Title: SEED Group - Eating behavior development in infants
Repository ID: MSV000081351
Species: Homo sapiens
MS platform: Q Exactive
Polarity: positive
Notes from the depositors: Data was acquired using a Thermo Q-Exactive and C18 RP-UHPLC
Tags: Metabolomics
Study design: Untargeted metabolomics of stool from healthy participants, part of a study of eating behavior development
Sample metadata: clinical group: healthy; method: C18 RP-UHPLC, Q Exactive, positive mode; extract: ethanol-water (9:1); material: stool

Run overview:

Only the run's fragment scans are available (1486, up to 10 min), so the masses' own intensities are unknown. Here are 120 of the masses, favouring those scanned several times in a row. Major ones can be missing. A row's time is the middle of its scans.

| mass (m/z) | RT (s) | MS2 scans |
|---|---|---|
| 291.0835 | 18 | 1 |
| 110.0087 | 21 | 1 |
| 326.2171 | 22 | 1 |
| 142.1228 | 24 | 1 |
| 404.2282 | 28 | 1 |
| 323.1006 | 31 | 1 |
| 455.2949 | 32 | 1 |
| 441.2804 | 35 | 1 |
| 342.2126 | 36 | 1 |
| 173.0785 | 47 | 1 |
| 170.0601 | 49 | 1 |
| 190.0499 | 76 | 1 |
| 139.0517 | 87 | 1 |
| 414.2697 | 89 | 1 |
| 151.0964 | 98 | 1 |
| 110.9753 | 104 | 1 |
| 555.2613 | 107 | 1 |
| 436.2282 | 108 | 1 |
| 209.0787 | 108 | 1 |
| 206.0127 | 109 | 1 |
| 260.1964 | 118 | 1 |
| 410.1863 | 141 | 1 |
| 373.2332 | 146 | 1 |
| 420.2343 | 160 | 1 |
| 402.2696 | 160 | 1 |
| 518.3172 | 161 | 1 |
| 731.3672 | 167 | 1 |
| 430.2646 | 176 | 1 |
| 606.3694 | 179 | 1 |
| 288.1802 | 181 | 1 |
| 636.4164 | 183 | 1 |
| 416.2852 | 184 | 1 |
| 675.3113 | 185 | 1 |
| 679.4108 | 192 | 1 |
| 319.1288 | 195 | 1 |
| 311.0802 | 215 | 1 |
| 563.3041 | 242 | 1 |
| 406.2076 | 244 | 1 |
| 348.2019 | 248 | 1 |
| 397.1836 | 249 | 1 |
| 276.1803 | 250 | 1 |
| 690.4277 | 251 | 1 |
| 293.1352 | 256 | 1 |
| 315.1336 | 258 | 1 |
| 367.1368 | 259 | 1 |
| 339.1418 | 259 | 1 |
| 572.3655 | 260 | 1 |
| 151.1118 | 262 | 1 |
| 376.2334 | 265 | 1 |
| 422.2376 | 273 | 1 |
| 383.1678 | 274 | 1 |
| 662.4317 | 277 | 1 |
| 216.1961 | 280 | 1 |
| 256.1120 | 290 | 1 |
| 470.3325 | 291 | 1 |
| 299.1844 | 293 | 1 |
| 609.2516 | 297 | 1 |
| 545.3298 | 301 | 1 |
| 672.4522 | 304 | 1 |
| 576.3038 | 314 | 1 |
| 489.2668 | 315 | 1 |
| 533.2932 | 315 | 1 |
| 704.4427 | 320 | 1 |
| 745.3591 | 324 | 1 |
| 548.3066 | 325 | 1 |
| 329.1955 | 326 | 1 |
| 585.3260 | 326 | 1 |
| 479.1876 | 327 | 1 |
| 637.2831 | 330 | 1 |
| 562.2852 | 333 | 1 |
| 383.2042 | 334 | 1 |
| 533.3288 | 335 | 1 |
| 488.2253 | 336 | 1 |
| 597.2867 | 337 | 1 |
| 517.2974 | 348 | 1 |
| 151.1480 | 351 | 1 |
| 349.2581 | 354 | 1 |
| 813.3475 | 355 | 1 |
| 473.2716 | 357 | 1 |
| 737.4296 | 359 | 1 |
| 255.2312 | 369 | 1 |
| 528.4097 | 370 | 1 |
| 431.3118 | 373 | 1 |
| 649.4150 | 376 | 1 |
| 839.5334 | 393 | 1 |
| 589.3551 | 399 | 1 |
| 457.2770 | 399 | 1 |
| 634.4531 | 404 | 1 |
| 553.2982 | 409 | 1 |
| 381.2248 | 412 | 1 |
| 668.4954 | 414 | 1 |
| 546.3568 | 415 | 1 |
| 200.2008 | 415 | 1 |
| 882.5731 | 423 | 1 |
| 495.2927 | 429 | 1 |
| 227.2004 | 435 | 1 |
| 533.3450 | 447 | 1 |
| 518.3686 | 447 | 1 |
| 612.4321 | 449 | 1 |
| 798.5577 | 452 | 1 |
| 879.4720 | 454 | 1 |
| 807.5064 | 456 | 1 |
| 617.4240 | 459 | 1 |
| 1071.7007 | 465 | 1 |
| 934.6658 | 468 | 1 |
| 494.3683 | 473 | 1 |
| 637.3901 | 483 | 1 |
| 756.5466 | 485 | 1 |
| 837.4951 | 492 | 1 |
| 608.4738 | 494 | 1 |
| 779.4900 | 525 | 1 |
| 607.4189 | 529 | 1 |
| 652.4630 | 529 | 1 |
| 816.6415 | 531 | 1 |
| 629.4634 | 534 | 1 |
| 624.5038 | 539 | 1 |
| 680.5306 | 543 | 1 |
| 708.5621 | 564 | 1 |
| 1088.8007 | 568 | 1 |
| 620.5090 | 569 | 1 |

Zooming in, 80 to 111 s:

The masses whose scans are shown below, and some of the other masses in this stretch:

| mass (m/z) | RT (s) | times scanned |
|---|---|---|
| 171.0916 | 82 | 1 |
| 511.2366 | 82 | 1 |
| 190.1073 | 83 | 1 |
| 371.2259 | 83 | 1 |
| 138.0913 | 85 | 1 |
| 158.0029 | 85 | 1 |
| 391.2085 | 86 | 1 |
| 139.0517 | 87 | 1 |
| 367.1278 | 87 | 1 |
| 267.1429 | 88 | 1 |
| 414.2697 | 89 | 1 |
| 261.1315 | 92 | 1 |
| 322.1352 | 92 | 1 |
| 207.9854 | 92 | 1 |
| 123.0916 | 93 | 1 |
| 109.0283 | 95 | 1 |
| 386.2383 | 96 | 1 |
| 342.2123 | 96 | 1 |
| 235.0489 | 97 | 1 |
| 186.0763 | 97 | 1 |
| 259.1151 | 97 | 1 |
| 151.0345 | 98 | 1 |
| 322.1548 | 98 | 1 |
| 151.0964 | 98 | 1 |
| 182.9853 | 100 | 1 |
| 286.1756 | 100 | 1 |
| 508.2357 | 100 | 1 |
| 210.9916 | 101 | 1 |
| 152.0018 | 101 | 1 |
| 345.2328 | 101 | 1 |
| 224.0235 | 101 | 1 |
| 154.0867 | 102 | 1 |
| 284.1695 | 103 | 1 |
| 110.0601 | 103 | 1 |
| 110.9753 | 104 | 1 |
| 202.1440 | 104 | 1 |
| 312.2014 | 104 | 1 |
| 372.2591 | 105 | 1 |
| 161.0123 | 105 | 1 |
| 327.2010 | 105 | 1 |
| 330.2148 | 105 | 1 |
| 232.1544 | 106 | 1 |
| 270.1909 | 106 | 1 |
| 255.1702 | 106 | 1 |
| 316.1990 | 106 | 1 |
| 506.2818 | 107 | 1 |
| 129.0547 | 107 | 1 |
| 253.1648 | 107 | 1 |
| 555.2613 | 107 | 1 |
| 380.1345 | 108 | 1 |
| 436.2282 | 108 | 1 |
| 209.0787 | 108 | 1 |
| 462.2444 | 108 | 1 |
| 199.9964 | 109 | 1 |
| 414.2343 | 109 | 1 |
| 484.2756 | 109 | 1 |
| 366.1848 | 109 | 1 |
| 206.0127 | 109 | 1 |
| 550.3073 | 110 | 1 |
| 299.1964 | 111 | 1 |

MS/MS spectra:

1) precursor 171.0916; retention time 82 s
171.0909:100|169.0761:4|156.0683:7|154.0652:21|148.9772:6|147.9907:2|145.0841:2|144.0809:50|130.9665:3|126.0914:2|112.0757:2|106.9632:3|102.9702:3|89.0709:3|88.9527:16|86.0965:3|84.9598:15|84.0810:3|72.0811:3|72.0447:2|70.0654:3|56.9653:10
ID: C11H11N2+; most likely C11H10N2 as [M+H]+. No structure assigned.
Peak formulas, by exact mass:
  144.0809 C10H10N+ (loss of HCN)
  154.0652 C11H8N+ (loss of NH3)
  156.0683 C10H8N2+•
  171.0909 C11H11N2+ precursor

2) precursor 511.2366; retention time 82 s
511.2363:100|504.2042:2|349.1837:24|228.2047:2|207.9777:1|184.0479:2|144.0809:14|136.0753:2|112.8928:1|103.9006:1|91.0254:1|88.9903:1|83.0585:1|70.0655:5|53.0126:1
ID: Losses from the precursor: C6H10O5 to 349.1837. By mass alone: 144.0809 C10H10N+, 70.0655 C4H8N+. No confident formula. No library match.

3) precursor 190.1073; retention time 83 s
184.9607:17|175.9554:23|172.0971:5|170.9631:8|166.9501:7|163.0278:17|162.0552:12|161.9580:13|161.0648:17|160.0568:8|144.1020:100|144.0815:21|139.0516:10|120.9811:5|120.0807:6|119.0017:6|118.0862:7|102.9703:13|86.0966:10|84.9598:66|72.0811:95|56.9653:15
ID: Composition C8H16NO4+; not identified further. Some main peaks are unassigned, so the spectrum may be mixed.

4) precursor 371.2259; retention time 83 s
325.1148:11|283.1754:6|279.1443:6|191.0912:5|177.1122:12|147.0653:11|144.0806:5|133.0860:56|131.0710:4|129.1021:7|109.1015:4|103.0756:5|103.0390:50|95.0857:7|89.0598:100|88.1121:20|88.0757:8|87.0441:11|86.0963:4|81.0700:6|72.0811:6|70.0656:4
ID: [M+H]+ of C16H34O9, probably Octaethylene glycol, OCCOCCOCCOCCOCCOCCOCCOCCO.
Peak formulas, by exact mass:
  81.0700 C6H9+
  87.0441 C4H7O2+
  89.0598 C4H9O2+
  95.0857 C7H11+
  103.0390 C4H7O3+
  103.0756 C5H11O2+
  109.1015 C8H13+
  131.0710 C6H11O3+
  147.0653 C6H11O4+
  177.1122 C8H17O4+ (loss of C8H18O5)
  191.0912 C8H15O5+
  283.1754 C12H27O7+ (loss of C4H8O2)
Structure candidates for C16H34O9 [M+H]+, most likely first:
  0.80 Octaethylene glycol, OCCOCCOCCOCCOCCOCCOCCOCCO
  0.20 none of these

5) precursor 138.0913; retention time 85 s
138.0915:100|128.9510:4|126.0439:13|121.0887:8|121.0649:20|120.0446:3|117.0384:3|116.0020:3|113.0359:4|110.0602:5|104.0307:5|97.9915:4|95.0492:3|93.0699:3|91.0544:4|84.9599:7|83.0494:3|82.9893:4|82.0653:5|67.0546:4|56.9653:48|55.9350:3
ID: C8H12NO+; most likely C8H11NO as [M+H]+. No structure assigned.

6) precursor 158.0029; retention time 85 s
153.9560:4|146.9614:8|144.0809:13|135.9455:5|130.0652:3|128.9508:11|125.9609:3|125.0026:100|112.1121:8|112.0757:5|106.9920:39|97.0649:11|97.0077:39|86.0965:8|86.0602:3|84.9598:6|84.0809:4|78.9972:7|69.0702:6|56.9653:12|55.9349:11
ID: No confident formula. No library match.

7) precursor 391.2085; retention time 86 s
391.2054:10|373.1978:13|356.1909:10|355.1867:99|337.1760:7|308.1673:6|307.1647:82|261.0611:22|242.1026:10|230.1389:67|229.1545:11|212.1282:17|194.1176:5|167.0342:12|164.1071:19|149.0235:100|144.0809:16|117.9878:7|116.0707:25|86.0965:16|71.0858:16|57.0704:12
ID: C17H31N2O8+; most likely C17H30N2O8 as [M+H]+. No structure assigned. This scan alone may not settle the call.
Peak formulas, by exact mass:
  57.0704 C4H9+
  71.0858 C5H11+
  86.0965 C5H12N+
  116.0707 C5H10NO2+
  144.0809 C10H10N+
  149.0235 C8H5O3+
  164.1071 C10H14NO+
  167.0342 C8H7O4+
  194.1176 C11H16NO2+ (loss of C6H15NO6)
  212.1282 C11H18NO3+ (loss of C6H13NO5)
  229.1545 C11H21N2O3+ (loss of C6H10O5)
  230.1389 C11H20NO4+ (loss of C6H11NO4)
  242.1026 C11H16NO5+ (loss of C6H15NO3)
  261.0611 C10H13O8+ (loss of C7H18N2)
  307.1647 C16H23N2O4+
  337.1760 C17H25N2O5+ (loss of 3 H2O)
  355.1867 C17H27N2O6+ (loss of 2 H2O)
  373.1978 C17H29N2O7+ (loss of H2O)
  391.2054 C17H31N2O8+ precursor
Structure candidates for C17H30N2O8 [M+H]+, most likely first:
  0.12 CC(C)CC(NCC(=O)C(O)C(O)C(O)CO)C(=O)N1CCCC1C(=O)O (in silico)
  0.88 none of these

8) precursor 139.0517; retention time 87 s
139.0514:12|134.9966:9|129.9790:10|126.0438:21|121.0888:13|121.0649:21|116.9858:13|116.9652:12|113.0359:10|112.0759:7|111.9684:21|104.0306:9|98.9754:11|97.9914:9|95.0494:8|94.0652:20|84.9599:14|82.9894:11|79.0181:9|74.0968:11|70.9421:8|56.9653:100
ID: Losses from the precursor: C4H8 to 82.9894. By mass alone: 95.0494 C6H7O+, 79.0181 C5H3O+. No confident formula. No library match.

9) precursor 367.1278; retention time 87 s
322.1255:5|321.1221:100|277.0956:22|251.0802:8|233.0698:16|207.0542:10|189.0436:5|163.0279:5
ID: Losses from the precursor: CH2O2 to 321.1221. Tentative formulas, best first: C12H23N4O7S+ 0.22. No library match.

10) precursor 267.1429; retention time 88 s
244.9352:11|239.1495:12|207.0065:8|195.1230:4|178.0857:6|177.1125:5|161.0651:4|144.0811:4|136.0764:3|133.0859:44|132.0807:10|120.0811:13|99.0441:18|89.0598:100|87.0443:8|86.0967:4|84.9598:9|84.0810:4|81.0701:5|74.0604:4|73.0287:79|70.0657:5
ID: By mass alone: 89.0598 C4H9O2+, 87.0443 C4H7O2+, 73.0287 C3H5O2+. Tentative formulas, best first: C11H23O7+ 0.24. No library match.

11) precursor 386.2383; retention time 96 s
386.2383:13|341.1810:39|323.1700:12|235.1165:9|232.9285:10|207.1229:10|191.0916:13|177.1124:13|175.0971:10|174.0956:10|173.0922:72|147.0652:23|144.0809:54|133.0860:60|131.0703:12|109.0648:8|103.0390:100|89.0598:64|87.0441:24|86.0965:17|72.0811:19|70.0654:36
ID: Composition C16H36NO9+; not identified further.
Peak formulas, by exact mass:
  87.0441 C4H7O2+
  89.0598 C4H9O2+
  103.0390 C4H7O3+
  109.0648 C7H9O+
  131.0703 C6H11O3+
  147.0652 C6H11O4+
  177.1124 C8H17O4+
  191.0916 C8H15O5+
  207.1229 C9H19O5+ (loss of C7H17NO4)
  323.1700 C14H27O8+
  341.1810 C14H29O9+ (loss of C2H7N)
  386.2383 C16H36NO9+ precursor

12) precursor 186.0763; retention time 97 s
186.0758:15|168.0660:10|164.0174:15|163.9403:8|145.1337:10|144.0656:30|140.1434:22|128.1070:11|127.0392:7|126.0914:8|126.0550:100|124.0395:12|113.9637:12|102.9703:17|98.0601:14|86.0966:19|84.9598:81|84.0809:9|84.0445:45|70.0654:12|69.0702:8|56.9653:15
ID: Composition C8H12NO4+; not identified further.
Peak formulas, by exact mass:
  69.0702 C5H9+ (loss of C3H3NO4)
  70.0654 C4H8N+ (loss of C4H4O4)
  84.0445 C4H6NO+ (loss of C4H6O3)
  84.0809 C5H10N+ (loss of C3H2O4)
  86.0966 C5H12N+ (loss of C3O4)
  98.0601 C5H8NO+ (loss of C3H4O3)
  124.0395 C6H6NO2+ (loss of C2H6O2)
  126.0550 C6H8NO2+ (loss of C2H4O2)
  127.0392 C6H7O3+ (loss of C2H5NO)
  144.0656 C6H10NO3+ (loss of C2H2O)
  168.0660 C8H10NO3+ (loss of H2O)
  186.0758 C8H12NO4+ precursor
Structure candidates for C8H13NO5 [M+H-H2O]+, most likely first:
  0.16 CC(=O)NC1C2OCC(O2)C(O)C1O
  0.84 none of these

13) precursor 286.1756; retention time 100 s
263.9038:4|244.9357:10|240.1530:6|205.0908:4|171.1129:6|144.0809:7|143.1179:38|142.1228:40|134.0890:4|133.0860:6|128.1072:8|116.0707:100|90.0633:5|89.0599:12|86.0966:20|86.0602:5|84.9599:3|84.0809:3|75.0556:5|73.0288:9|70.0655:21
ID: C13H24N3O4+; most likely C13H23N3O4 as [M+H]+. No structure assigned.
Peak formulas, by exact mass:
  70.0655 C4H8N+
  73.0288 C3H5O2+
  75.0556 C2H7N2O+
  86.0602 C4H8NO+
  86.0966 C5H12N+
  89.0599 C4H9O2+ (loss of C9H15N3O2)
  116.0707 C5H10NO2+ (loss of C8H14N2O2)
  128.1072 C7H14NO+ (loss of C6H10N2O3)
  142.1228 C8H16NO+ (loss of C5H8N2O3)
  143.1179 C7H15N2O+ (loss of C6H9NO3)
  144.0809 C10H10N+
  171.1129 C8H15N2O2+ (loss of C5H9NO2)
Structure candidates for C13H23N3O4 [M+H]+, most likely first:
  0.46 Gly-Ile-Pro, CCC(C)C(NC(=O)CN)C(=O)N1CCCC1C(=O)O
  0.04 Gly-Leu-Pro, CC(C)CC(NC(=O)CN)C(=O)N1CCCC1C(=O)O
  0.50 none of these

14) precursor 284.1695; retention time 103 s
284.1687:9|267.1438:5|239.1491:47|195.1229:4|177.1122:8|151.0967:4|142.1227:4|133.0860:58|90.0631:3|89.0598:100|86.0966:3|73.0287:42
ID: C11H26NO7+; most likely C11H22O7 as [M+NH4]+. No structure assigned.
Peak formulas, by exact mass:
  73.0287 C3H5O2+
  89.0598 C4H9O2+ (loss of C7H17NO5)
  177.1122 C8H17O4+ (loss of C3H9NO3)
  239.1491 C10H23O6+ (loss of CH3NO)
  267.1438 C11H23O7+ (loss of NH3)
  284.1687 C11H26NO7+ precursor
Structure candidates for C11H22O7 [M+NH4]+, most likely first:
  0.21 O=COCCOCCOCCOCCOCCO (in silico)
  0.79 none of these

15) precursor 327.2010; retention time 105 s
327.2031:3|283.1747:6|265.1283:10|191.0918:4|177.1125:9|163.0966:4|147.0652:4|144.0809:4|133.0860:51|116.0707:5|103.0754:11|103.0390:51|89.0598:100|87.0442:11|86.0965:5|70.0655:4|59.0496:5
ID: heptaethylene glycol, OCCOCCOCCOCCOCCOCCOCCO; C14H30O8, [M+H]+. No standard was run. Likely class: Organooxygen compounds.
Peak formulas, by exact mass:
  59.0496 C3H7O+
  87.0442 C4H7O2+
  89.0598 C4H9O2+
  103.0390 C4H7O3+
  103.0754 C5H11O2+
  147.0652 C6H11O4+
  177.1125 C8H17O4+ (loss of C6H14O4)
  265.1283 C11H21O7+
  283.1747 C12H27O7+ (loss of C2H4O)
  327.2031 C14H31O8+ precursor
Structure candidates for C14H30O8 [M+H]+, most likely first:
  0.92 heptaethylene glycol, OCCOCCOCCOCCOCCOCCOCCO
  0.08 none of these

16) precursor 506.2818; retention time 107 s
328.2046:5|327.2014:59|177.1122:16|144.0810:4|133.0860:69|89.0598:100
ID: C20H44NO13+; most likely C20H40O13 as [M+NH4]+. No structure assigned. Likely class: Organooxygen compounds.
Peak formulas, by exact mass:
  89.0598 C4H9O2+
  177.1122 C8H17O4+
  327.2014 C14H31O8+ (loss of C6H13NO5)
Structure candidates for C20H40O13 [M+NH4]+, most likely first:
  0.20 OCCOCCOCCOCCOCCOCCOCCOC1OC(CO)C(O)C(O)C1O (in silico)
  0.80 none of these

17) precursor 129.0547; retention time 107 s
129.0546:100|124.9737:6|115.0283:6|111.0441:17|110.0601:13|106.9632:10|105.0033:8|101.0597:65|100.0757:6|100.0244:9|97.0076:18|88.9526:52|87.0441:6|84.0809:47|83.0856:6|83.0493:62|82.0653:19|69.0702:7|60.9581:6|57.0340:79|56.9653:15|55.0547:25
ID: Losses from the precursor: H2O to 111.0441, CO to 101.0597, CH2O2 to 83.0493, C2H2O3 to 55.0547. By mass alone: 87.0441 C4H7O2+, 69.0702 C5H9+, 57.0340 C3H5O+, 55.0547 C4H7+. No confident formula. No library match.

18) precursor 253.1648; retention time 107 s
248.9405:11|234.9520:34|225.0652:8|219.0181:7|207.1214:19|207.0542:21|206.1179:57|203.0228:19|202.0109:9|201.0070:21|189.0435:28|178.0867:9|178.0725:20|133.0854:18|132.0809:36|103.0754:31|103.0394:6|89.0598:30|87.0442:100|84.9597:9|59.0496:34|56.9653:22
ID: Tentatively 2,5,8,11,14-Pentaoxahexadecan-16-ol, COCCOCCOCCOCCOCCO or a related isomer (C11H24O6, [M+H]+). Some main peaks are unassigned, so the spectrum may be mixed.

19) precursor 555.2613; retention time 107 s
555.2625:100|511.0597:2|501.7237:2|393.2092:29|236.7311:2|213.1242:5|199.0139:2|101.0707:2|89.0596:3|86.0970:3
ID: Losses from the precursor: C6H10O5 to 393.2092. By mass alone: 101.0707 C4H9N2O+, 89.0596 C4H9O2+, 86.0970 C5H12N+. Tentative formulas, best first: C20H39N6O12+ 0.08. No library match.

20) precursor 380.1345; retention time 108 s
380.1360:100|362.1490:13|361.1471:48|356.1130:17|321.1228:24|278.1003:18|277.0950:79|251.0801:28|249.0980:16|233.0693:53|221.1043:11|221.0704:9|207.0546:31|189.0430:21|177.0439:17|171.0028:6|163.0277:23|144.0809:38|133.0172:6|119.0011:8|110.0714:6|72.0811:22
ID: By mass alone: 144.0809 C10H10N+, 72.0811 C4H10N+. No confident formula. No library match.

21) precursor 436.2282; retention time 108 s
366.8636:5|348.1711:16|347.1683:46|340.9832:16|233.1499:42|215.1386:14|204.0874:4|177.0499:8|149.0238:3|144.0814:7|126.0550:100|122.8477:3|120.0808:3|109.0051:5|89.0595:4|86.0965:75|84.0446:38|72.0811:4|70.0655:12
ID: Tentative composition C18H34N3O9+.
Peak formulas, by exact mass:
  70.0655 C4H8N+
  72.0811 C4H10N+
  84.0446 C4H6NO+
  86.0965 C5H12N+
  126.0550 C6H8NO2+
  144.0814 C10H10N+
  177.0499 C5H9N2O5+
  204.0874 C8H14NO5+
  215.1386 C10H19N2O3+
  233.1499 C10H21N2O4+

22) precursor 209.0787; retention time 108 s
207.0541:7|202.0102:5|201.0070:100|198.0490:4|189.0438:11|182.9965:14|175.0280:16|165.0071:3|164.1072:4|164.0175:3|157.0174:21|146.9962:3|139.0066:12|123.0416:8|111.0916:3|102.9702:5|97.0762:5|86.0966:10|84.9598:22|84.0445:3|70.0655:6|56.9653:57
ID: Tentative composition C9H14NaO4+. This ion alone may not settle the call. Some main peaks are unassigned, so the spectrum may be mixed.

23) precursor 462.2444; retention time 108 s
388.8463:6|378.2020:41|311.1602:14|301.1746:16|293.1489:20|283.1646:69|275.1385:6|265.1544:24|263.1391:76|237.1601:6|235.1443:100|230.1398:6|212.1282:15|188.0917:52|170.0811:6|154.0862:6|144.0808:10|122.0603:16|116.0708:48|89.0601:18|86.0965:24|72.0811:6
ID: C20H36N3O9+; most likely C20H35N3O9 as [M+H]+. No structure assigned.
Peak formulas, by exact mass:
  72.0811 C4H10N+
  86.0965 C5H12N+
  89.0601 C4H9O2+
  116.0708 C5H10NO2+
  122.0603 C7H8NO+
  144.0808 C10H10N+
  154.0862 C8H12NO2+
  170.0811 C8H12NO3+
  188.0917 C8H14NO4+
  212.1282 C11H18NO3+
  230.1398 C11H20NO4+
  235.1443 C13H19N2O2+
  237.1601 C13H21N2O2+
  265.1544 C14H21N2O3+ (loss of C6H15NO6)
  283.1646 C14H23N2O4+ (loss of C6H13NO5)
  301.1746 C14H25N2O5+ (loss of C6H11NO4)
  311.1602 C15H23N2O5+ (loss of C5H13NO4)
  378.2020 C19H28N3O5+
Structure candidates for C20H35N3O9 [M+H]+, most likely first:
  0.07 CC(C)CC(NC(=O)C(C)NCC(=O)C(O)C(O)C(O)CO)C(=O)N1CCCC1C(=O)O (in silico)
  0.05 CCC(C)C(NC(=O)C(C)NCC(=O)C(O)C(O)C(O)CO)C(=O)N1CCCC1C(=O)O (in silico)
  0.88 none of these

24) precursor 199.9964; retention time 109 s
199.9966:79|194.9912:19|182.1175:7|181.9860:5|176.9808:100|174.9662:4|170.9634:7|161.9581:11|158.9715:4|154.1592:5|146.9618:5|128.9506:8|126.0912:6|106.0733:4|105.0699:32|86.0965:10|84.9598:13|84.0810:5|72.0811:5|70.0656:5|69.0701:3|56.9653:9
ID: Reads as inorganic or metal-containing ion.

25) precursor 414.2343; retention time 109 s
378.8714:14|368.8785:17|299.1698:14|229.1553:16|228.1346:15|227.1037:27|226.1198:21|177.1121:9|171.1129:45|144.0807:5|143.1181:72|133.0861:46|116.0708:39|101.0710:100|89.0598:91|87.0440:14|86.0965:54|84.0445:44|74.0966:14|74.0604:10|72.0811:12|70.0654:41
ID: Tentative composition C18H32N5O6+. This scan alone may not settle the call.
Peak formulas, by exact mass:
  70.0654 C4H8N+
  72.0811 C4H10N+
  74.0604 C3H8NO+
  74.0966 C4H12N+
  84.0445 C4H6NO+
  86.0965 C5H12N+
  87.0440 C4H7O2+
  89.0598 C4H9O2+
  101.0710 C4H9N2O+
  116.0708 C5H10NO2+
  143.1181 C7H15N2O+
  144.0807 C10H10N+
  171.1129 C8H15N2O2+
  177.1121 C8H17O4+
  227.1037 C10H15N2O4+ (loss of C8H17N3O2)
  228.1346 C10H18N3O3+ (loss of C8H14N2O3)
  229.1553 C11H21N2O3+ (loss of C7H11N3O3)
  299.1698 C13H23N4O4+ (loss of C5H9NO2)

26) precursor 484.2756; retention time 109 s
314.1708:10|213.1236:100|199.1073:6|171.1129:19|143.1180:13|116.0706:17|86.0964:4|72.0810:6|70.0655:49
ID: C22H38N5O7+; most likely C22H37N5O7 as [M+H]+. No structure assigned.
Peak formulas, by exact mass:
  70.0655 C4H8N+
  72.0810 C4H10N+
  86.0964 C5H12N+
  116.0706 C5H10NO2+
  143.1180 C7H15N2O+
  171.1129 C8H15N2O2+
  199.1073 C9H15N2O3+
  213.1236 C10H17N2O3+
  314.1708 C14H24N3O5+ (loss of C8H14N2O2)
Structure candidates for C22H37N5O7 [M+H]+, most likely first:
  0.16 CC(N)C(=O)NC(C(=O)NC(C(=O)N1CCCC1C(=O)N1CCCC1C(=O)O)C(C)O)C(C)C (in silico)
  0.84 none of these

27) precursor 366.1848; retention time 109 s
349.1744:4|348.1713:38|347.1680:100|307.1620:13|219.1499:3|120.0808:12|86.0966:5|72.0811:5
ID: By mass alone: 120.0808 C8H10N+, 72.0811 C4H10N+. No confident formula. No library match.

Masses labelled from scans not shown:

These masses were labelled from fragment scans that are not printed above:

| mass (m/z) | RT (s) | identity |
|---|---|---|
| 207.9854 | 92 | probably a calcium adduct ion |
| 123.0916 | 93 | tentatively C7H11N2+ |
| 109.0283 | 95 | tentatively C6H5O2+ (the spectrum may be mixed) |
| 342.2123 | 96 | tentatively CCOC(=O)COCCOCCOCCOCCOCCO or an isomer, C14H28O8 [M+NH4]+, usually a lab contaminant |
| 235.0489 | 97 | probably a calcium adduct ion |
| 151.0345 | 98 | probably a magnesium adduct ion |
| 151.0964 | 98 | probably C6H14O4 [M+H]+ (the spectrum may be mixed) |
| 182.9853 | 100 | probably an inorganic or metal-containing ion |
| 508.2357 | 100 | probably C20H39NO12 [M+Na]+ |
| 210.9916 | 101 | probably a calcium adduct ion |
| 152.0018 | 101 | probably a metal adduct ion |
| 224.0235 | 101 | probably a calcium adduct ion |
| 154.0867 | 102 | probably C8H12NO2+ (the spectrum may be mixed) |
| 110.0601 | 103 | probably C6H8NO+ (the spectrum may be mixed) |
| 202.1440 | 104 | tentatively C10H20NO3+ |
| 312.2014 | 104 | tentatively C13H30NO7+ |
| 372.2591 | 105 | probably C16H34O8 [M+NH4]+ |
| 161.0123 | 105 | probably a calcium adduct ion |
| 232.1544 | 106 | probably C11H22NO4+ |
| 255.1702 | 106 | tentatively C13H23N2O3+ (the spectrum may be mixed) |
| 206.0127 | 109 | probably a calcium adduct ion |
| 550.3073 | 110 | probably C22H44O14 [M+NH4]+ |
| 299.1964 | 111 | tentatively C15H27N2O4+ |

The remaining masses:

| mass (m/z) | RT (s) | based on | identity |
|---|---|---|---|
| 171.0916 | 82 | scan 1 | probably C11H10N2 [M+H]+ |
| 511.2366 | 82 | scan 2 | no label |
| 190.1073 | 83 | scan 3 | probably C8H16NO4+ (the spectrum may be mixed) |
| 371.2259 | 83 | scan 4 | likely Octaethylene glycol, C16H34O9 [M+H]+, usually a lab contaminant |
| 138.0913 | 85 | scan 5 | probably C8H11NO [M+H]+ |
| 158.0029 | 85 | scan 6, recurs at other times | no label (perhaps background, or a peak's tail) |
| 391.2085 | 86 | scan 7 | probably C17H30N2O8 [M+H]+ |
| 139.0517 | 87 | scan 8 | no label |
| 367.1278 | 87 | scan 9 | no label |
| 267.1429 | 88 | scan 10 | no label |
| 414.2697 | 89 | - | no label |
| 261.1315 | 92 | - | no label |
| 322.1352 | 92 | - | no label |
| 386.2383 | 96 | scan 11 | C16H36NO9+ |
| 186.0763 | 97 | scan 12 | C8H12NO4+ |
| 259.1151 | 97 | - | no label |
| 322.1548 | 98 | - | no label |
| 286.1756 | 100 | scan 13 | probably C13H23N3O4 [M+H]+ |
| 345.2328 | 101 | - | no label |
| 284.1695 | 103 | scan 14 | probably C11H22O7 [M+NH4]+ |
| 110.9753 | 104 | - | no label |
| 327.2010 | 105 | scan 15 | heptaethylene glycol, C14H30O8 [M+H]+, usually a lab contaminant |
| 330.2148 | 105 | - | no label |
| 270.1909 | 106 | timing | probably [M+NH4]+ of the molecule that gives 253.1648 (tentatively 2,5,8,11,14-Pentaoxahexadecan-16-ol or an isomer), usually a lab contaminant |
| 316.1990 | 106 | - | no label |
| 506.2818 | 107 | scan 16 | probably C20H40O13 [M+NH4]+ |
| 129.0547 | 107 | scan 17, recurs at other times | no label (perhaps background, or a peak's tail) |
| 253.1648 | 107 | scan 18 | tentatively 2,5,8,11,14-Pentaoxahexadecan-16-ol or an isomer, C11H24O6 [M+H]+ (the spectrum may be mixed), usually a lab contaminant |
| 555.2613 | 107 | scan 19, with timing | probably [M+Na]+ of the molecule that gives 550.3073 (C22H44O14) |
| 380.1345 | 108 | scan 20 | no label |
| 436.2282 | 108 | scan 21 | tentatively C18H34N3O9+ |
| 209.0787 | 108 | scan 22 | tentatively C9H14NaO4+ (the spectrum may be mixed) |
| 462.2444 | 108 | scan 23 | probably C20H35N3O9 [M+H]+ |
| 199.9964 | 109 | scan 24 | probably an inorganic or metal-containing ion |
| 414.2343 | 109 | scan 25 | tentatively C18H32N5O6+ |
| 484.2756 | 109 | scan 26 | probably C22H37N5O7 [M+H]+ |
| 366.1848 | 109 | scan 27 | no label |

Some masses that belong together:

- At 107 s, 2 masses probably come from one molecule, tentatively 2,5,8,11,14-Pentaoxahexadecan-16-ol or an isomer (C11H24O6), usually a lab contaminant: 253.1648 [M+H]+ and 270.1909 [M+NH4]+.
- At 110 s, 2 masses probably come from one molecule, C22H44O14: 550.3073 [M+NH4]+ and 555.2613 [M+Na]+.